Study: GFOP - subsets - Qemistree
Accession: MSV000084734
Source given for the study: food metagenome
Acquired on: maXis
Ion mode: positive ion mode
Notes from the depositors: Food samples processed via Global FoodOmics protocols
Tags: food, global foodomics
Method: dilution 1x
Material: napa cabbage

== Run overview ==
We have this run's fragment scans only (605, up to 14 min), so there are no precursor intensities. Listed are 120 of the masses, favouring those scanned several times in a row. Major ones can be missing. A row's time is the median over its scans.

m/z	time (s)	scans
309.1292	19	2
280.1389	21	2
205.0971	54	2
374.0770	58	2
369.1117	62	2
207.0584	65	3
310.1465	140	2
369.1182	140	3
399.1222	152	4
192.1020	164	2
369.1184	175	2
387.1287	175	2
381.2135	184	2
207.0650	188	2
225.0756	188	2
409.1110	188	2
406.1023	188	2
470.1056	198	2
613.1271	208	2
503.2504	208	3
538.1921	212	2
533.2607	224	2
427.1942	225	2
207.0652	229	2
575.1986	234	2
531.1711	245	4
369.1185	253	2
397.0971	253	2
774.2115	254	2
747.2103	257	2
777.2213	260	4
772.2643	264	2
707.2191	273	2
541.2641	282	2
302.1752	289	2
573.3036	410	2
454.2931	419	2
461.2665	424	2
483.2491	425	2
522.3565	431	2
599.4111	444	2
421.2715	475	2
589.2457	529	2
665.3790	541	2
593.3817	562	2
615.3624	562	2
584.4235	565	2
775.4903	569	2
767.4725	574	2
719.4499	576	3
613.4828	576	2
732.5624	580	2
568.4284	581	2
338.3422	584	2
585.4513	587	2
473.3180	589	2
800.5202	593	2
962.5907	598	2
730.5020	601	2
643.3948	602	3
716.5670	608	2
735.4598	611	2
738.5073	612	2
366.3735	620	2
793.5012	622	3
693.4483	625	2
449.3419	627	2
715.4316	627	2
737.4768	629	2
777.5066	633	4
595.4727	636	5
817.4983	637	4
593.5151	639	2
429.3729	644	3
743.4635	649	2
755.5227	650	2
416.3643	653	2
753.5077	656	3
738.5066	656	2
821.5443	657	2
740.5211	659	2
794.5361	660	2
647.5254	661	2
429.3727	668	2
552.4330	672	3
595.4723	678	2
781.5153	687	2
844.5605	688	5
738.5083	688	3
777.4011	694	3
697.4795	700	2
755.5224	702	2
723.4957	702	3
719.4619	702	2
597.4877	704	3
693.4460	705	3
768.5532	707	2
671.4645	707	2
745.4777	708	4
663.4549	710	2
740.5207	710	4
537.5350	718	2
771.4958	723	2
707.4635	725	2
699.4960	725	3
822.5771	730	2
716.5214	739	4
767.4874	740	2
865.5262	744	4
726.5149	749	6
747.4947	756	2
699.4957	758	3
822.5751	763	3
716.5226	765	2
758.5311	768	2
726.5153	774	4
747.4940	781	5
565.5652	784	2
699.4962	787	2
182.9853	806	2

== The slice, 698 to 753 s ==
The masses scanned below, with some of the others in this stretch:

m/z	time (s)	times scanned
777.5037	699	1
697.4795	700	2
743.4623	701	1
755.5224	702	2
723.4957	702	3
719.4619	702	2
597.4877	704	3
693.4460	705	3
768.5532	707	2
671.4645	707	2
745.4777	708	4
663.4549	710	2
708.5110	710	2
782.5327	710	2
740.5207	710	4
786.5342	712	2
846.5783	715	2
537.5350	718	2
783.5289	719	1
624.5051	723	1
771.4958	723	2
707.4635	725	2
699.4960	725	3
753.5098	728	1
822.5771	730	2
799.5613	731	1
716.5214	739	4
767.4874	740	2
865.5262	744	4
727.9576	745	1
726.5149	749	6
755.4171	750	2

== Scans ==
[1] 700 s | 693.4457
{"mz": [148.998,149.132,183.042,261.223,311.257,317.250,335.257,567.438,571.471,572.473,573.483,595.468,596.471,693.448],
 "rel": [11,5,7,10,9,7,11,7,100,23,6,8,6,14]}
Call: C37H67NaO8P+; most likely C37H67O8P as [M+Na]+. No structure assigned.
Structure candidates for C37H67O8P [M+Na]+, most likely first: CCC=CCC=CCC=CCCCCCCCC(=O)OC(COC(=O)CCCCCCCCCCCCC)COP(=O)(O)OCC: 0.15; CCCC=CCC=CCCCCCCCC(=O)OC(COC(=O)CCCCCCCC=CCCCCCC)COP(=O)(O)OCC: 0.05; not listed: 0.80
Fragment ions: 148.998 C2H7NaO4P+; 149.132 C11H17+; 311.257 C19H35O3+; 335.257 C21H35O3+; 571.471 C35H64NaO4+; 573.483 C35H66NaO4+; 595.468 C37H64NaO4+ (H3PO4 lost); 693.448 C37H67NaO8P+ (precursor)

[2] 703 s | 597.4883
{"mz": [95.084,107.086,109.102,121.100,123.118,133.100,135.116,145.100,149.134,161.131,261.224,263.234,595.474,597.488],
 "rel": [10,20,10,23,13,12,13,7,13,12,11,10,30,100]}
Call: Low-mass fragments fit 121.100 C9H13+, 109.102 C8H13+, 107.086 C8H11+. Formula: undetermined. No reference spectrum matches.

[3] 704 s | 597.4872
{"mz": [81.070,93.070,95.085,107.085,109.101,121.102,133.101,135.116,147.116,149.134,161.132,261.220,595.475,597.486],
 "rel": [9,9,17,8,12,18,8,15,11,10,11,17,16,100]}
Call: Best ion formula, uncertain: C39H65O4+.
Fragment ions: 81.070 C6H9+; 93.070 C7H9+; 95.085 C7H11+; 107.085 C8H11+; 109.101 C8H13+; 121.102 C9H13+; 133.101 C10H13+; 135.116 C10H15+; 147.116 C11H15+; 161.132 C12H17+; 261.220 C18H29O+; 597.486 C39H65O4+ (precursor)

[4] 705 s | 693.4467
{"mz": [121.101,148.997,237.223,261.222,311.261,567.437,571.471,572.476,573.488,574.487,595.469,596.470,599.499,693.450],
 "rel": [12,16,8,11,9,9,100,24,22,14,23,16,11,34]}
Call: C37H67NaO8P+; most likely C37H67O8P as [M+Na]+. No structure assigned.
Structure candidates for C37H67O8P [M+Na]+, most likely first: CCC=CCC=CCC=CCCCCCCCC(=O)OC(COC(=O)CCCCCCCCCCCCC)COP(=O)(O)OCC: 0.15; CCCC=CCC=CCCCCCCCC(=O)OC(COC(=O)CCCCCCCC=CCCCCCC)COP(=O)(O)OCC: 0.05; not listed: 0.80
Fragment ions: 121.101 C9H13+; 148.997 C2H7NaO4P+; 261.222 C18H29O+; 571.471 C35H64NaO4+; 595.469 C37H64NaO4+ (H3PO4 lost); 693.450 C37H67NaO8P+ (precursor)

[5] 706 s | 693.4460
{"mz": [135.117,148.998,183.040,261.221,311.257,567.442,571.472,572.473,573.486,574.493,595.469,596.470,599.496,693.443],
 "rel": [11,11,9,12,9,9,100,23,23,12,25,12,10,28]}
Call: Best ion formula, uncertain: C37H67NaO8P+.

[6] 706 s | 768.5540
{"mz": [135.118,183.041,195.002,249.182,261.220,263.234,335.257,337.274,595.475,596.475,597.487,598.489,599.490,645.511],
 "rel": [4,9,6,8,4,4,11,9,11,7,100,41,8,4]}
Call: Best ion formula, uncertain: C43H79NO8P+.
Fragment ions: 183.041 C5H12O5P+; 261.220 C18H29O+; 335.257 C21H35O3+; 337.274 C21H37O3+

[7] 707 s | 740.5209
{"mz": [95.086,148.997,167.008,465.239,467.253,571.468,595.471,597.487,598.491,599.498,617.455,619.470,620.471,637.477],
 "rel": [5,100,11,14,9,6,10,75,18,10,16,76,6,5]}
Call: Best ion formula, uncertain: C41H75NO8P+. Class: Glycerophospholipids.
Fragment ions: 95.086 C7H11+; 467.253 C25H40O6P+; 617.455 C34H66O7P+; 619.470 C34H68O7P+

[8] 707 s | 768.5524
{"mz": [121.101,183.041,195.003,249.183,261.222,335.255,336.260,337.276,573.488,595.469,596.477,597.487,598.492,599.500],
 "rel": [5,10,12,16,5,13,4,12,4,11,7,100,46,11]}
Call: Best ion formula, uncertain: C43H79NO8P+.
Fragment ions: 121.101 C9H13+; 183.041 C5H12O5P+; 261.222 C18H29O+; 337.276 C24H35N+•; 573.488 C37H65O4+; 595.469 C32H68O7P+

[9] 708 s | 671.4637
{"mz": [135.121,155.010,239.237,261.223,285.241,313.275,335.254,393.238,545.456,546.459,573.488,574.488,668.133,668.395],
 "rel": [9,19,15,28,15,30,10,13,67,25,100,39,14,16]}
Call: Appears at about the same time as scan 1, and together they fit one molecule, C37H67O8P, as [M+Na]+ there and [M+H]+ here. The ion is then C37H68O8P+.
Fragment ions: 155.010 C3H8O5P+; 239.237 C16H31O+; 285.241 C17H33O3+; 393.238 C19H38O6P+; 545.456 C35H61O4+; 573.488 C37H65O4+ (H3PO4 lost)

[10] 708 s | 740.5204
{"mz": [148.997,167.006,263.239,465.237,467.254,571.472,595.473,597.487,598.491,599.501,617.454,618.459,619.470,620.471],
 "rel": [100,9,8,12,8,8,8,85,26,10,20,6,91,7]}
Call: Best ion formula, uncertain: C41H75NO8P+. Class: Glycerophospholipids.
Fragment ions: 467.254 C25H40O6P+; 571.472 C37H63O4+; 595.473 C39H63O4+; 599.501 C39H67O4+; 617.454 C34H66O7P+; 619.470 C34H68O7P+

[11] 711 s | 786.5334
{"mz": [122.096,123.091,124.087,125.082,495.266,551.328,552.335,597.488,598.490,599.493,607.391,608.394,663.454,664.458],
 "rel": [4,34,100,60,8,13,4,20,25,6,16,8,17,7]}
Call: Low-mass fragments fit 124.087 C6H10N3+, 123.091 C7H11N2+. Formula: undetermined. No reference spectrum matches.

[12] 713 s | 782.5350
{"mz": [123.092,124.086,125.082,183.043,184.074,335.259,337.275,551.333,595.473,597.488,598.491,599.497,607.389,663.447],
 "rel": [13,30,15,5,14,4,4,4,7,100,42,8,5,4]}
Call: Low-mass fragments fit 124.086 C6H10N3+, 123.092 C7H11N2+. Formula: undetermined. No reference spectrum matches.

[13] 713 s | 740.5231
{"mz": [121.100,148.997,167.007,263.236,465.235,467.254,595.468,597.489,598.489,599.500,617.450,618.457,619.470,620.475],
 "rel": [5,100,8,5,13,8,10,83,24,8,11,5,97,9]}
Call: Best ion formula, uncertain: C41H75NO8P+. Class: Glycerophospholipids.
Fragment ions: 121.100 C9H13+; 263.236 C18H31O+; 467.254 C25H40O6P+; 595.468 C32H68O7P+; 597.489 C39H65O4+; 619.470 C34H68O7P+

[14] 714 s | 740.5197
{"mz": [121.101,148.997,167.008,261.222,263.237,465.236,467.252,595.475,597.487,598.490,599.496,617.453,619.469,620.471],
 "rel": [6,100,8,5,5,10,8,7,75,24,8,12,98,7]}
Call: Best ion formula, uncertain: C41H75NO8P+. Class: Glycerophospholipids.
Fragment ions: 121.101 C9H13+; 261.222 C18H29O+; 263.237 C18H31O+; 617.453 C34H66O7P+; 619.469 C34H68O7P+

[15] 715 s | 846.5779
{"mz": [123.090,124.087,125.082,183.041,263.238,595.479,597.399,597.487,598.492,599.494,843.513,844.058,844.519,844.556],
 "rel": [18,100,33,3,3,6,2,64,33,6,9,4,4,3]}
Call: Low-mass fragments fit 125.082 C5H9N4+, 124.087 C6H10N3+. Formula: undetermined. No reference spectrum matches.

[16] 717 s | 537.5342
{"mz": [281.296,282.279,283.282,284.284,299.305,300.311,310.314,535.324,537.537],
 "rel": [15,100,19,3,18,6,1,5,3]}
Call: [M+H]+ of C34H68N2O2; a weak lead is N-[2-(hexadecanoylamino)ethyl]hexadecanamide, CCCCCCCCCCCCCCCC(=O)NCCNC(=O)CCCCCCCCCCCCCCC or something close to it. Class: Fatty Acyls.
Fragment ions: 281.296 C18H37N2+; 282.279 C18H36NO+; 299.305 C18H39N2O+; 537.537 C34H69N2O2+ (precursor)

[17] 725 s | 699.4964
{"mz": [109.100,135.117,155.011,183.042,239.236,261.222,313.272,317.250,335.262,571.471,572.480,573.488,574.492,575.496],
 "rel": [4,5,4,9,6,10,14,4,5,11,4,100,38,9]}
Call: [M+H]+ of C39H71O8P; a weak lead is CCC=CCC=CCC=CCCCCCCCC(=O)OC(COC(=O)CCCCCCCCCCCCCCC)COP(=O)(O)OCC or something close to it. Class: Glycerophospholipids.
Fragment ions: 135.117 C10H15+; 183.042 C5H12O5P+; 239.236 C16H31O+; 261.222 C18H29O+; 313.272 C19H37O3+; 571.471 C37H63O4+; 573.488 C37H65O4+

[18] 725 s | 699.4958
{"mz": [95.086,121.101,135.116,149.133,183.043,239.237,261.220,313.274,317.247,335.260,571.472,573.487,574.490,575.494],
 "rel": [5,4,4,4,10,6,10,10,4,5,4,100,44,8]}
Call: [M+H]+ of C39H71O8P; a weak lead is CCC=CCC=CCC=CCCCCCCCC(=O)OC(COC(=O)CCCCCCCCCCCCCCC)COP(=O)(O)OCC or something close to it. Class: Glycerophospholipids.
Fragment ions: 95.086 C7H11+; 135.116 C10H15+; 239.237 C16H31O+; 261.220 C18H29O+; 313.274 C19H37O3+; 317.247 C21H33O2+; 571.472 C37H63O4+; 573.487 C37H65O4+

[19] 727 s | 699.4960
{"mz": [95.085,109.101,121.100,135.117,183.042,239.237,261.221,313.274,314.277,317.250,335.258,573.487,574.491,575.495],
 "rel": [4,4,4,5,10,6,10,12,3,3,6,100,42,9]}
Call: [M+H]+ of C39H71O8P; a weak lead is CCC=CCC=CCC=CCCCCCCCC(=O)OC(COC(=O)CCCCCCCCCCCCCCC)COP(=O)(O)OCC or something close to it. Class: Glycerophospholipids.
Fragment ions: 109.101 C8H13+; 121.100 C9H13+; 135.117 C10H15+; 183.042 C5H12O5P+; 239.237 C16H31O+; 261.221 C18H29O+; 313.274 C19H37O3+; 335.258 C21H35O3+; 573.487 C37H65O4+

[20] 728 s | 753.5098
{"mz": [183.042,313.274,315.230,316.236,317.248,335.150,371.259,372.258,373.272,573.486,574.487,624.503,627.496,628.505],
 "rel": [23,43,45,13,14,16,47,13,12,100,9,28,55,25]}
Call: Formula: undetermined. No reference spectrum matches.

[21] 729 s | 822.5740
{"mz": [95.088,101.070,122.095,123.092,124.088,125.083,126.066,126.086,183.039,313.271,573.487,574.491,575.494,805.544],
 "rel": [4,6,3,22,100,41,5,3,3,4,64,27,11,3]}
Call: Low-mass fragments fit 123.092 C7H11N2+, 101.070 C4H9N2O+. Formula: undetermined. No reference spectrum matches.

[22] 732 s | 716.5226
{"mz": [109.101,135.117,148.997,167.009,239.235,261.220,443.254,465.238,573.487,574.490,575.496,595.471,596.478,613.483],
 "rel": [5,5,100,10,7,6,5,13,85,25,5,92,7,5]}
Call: Best ion formula, uncertain: C39H75NO8P+.
Fragment ions: 109.101 C8H13+; 135.117 C10H15+; 443.254 C23H40O6P+; 573.487 C37H65O4+; 595.471 C32H68O7P+; 596.478 C35H67NO4P+; 613.483 C39H65O5+

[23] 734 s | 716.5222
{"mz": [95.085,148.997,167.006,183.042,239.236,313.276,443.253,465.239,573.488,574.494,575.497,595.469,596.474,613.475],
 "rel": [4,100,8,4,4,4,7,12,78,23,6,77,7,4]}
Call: Best ion formula, uncertain: C39H75NO8P+.
Fragment ions: 95.085 C7H11+; 573.488 C37H65O4+; 595.469 C32H68O7P+

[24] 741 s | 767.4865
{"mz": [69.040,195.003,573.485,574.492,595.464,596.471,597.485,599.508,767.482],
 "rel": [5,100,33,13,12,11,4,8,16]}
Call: Best ion formula, uncertain: C40H73NaO10P+.
Fragment ions: 195.003 C3H9NaO6P+; 767.482 C40H73NaO10P+ (precursor)

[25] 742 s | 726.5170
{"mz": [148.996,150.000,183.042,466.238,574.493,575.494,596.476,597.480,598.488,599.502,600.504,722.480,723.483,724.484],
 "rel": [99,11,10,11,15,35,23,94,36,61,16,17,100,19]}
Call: Formula: undetermined. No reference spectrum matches.

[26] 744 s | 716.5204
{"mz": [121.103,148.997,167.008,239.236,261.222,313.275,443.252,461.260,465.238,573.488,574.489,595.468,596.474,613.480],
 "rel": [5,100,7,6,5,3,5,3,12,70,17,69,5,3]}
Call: Best ion formula, uncertain: C39H75NO8P+.
Fragment ions: 239.236 C16H31O+; 261.222 C18H29O+; 573.488 C37H65O4+; 595.468 C32H68O7P+

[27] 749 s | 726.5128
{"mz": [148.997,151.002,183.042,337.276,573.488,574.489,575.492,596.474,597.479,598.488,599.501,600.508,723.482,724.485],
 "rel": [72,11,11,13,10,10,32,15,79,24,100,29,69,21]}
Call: Formula: undetermined. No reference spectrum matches.

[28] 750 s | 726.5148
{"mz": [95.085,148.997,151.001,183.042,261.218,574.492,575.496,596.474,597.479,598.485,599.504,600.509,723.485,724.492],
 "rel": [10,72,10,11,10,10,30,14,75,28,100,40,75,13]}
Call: Low-mass fragments fit 95.085 C7H11+. Formula: undetermined. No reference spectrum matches.

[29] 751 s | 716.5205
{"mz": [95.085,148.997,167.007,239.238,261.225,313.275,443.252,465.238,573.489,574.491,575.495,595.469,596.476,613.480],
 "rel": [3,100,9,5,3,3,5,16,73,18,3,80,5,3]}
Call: Best ion formula, uncertain: C39H75NO8P+.
Fragment ions: 239.238 C16H31O+; 573.489 C37H65O4+; 595.469 C32H68O7P+

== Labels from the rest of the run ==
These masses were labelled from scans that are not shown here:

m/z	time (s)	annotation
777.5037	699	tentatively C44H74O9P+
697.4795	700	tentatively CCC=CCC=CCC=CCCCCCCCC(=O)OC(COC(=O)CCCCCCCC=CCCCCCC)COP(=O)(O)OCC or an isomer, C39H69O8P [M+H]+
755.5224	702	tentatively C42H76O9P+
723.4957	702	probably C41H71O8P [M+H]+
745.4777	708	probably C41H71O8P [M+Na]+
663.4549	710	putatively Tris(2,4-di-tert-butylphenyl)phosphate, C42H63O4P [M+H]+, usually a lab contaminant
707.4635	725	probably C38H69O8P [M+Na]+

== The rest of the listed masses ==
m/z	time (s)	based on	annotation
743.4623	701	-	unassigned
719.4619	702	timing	probably [M+Na]+ of the molecule that gives 697.4795 (C39H69O8P)
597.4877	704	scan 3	tentatively C39H65O4+
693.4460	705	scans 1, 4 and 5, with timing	probably [M+Na]+ of the molecule that gives 671.4645 (C37H67O8P)
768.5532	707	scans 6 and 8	tentatively C43H79NO8P+
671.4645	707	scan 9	probably C37H67O8P [M+H]+
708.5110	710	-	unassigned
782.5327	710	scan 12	unassigned
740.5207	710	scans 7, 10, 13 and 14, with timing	probably [M+NH4]+ of the molecule that gives 745.4777 (C41H71O8P)
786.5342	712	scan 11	unassigned
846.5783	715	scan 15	unassigned
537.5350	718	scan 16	tentatively N-[2-(hexadecanoylamino)ethyl]hexadecanamide or an isomer, C34H68N2O2 [M+H]+, usually a lab contaminant
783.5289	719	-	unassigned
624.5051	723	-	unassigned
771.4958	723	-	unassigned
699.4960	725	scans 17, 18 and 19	tentatively CCC=CCC=CCC=CCCCCCCCC(=O)OC(COC(=O)CCCCCCCCCCCCCCC)COP(=O)(O)OCC or an isomer, C39H71O8P [M+H]+
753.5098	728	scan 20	unassigned
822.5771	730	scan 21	unassigned
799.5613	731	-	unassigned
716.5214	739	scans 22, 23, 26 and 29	tentatively C39H75NO8P+
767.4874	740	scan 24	tentatively C40H73NaO10P+
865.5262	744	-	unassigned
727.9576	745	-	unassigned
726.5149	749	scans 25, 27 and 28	unassigned
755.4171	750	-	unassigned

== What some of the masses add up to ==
- At 700 s, 2 masses probably come from one molecule, tentatively CCC=CCC=CCC=CCCCCCCCC(=O)OC(COC(=O)CCCCCCCC=CCCCCCC)COP(=O)(O)OCC or an isomer (C39H69O8P): 697.4795 [M+H]+ and 719.4619 [M+Na]+.
- At 707 s, 2 masses probably come from one molecule, C37H67O8P: 671.4645 [M+H]+ and 693.4460 [M+Na]+.
- At 708 s, 2 masses probably come from one molecule, C41H71O8P: 745.4777 [M+Na]+ and 740.5207 [M+NH4]+.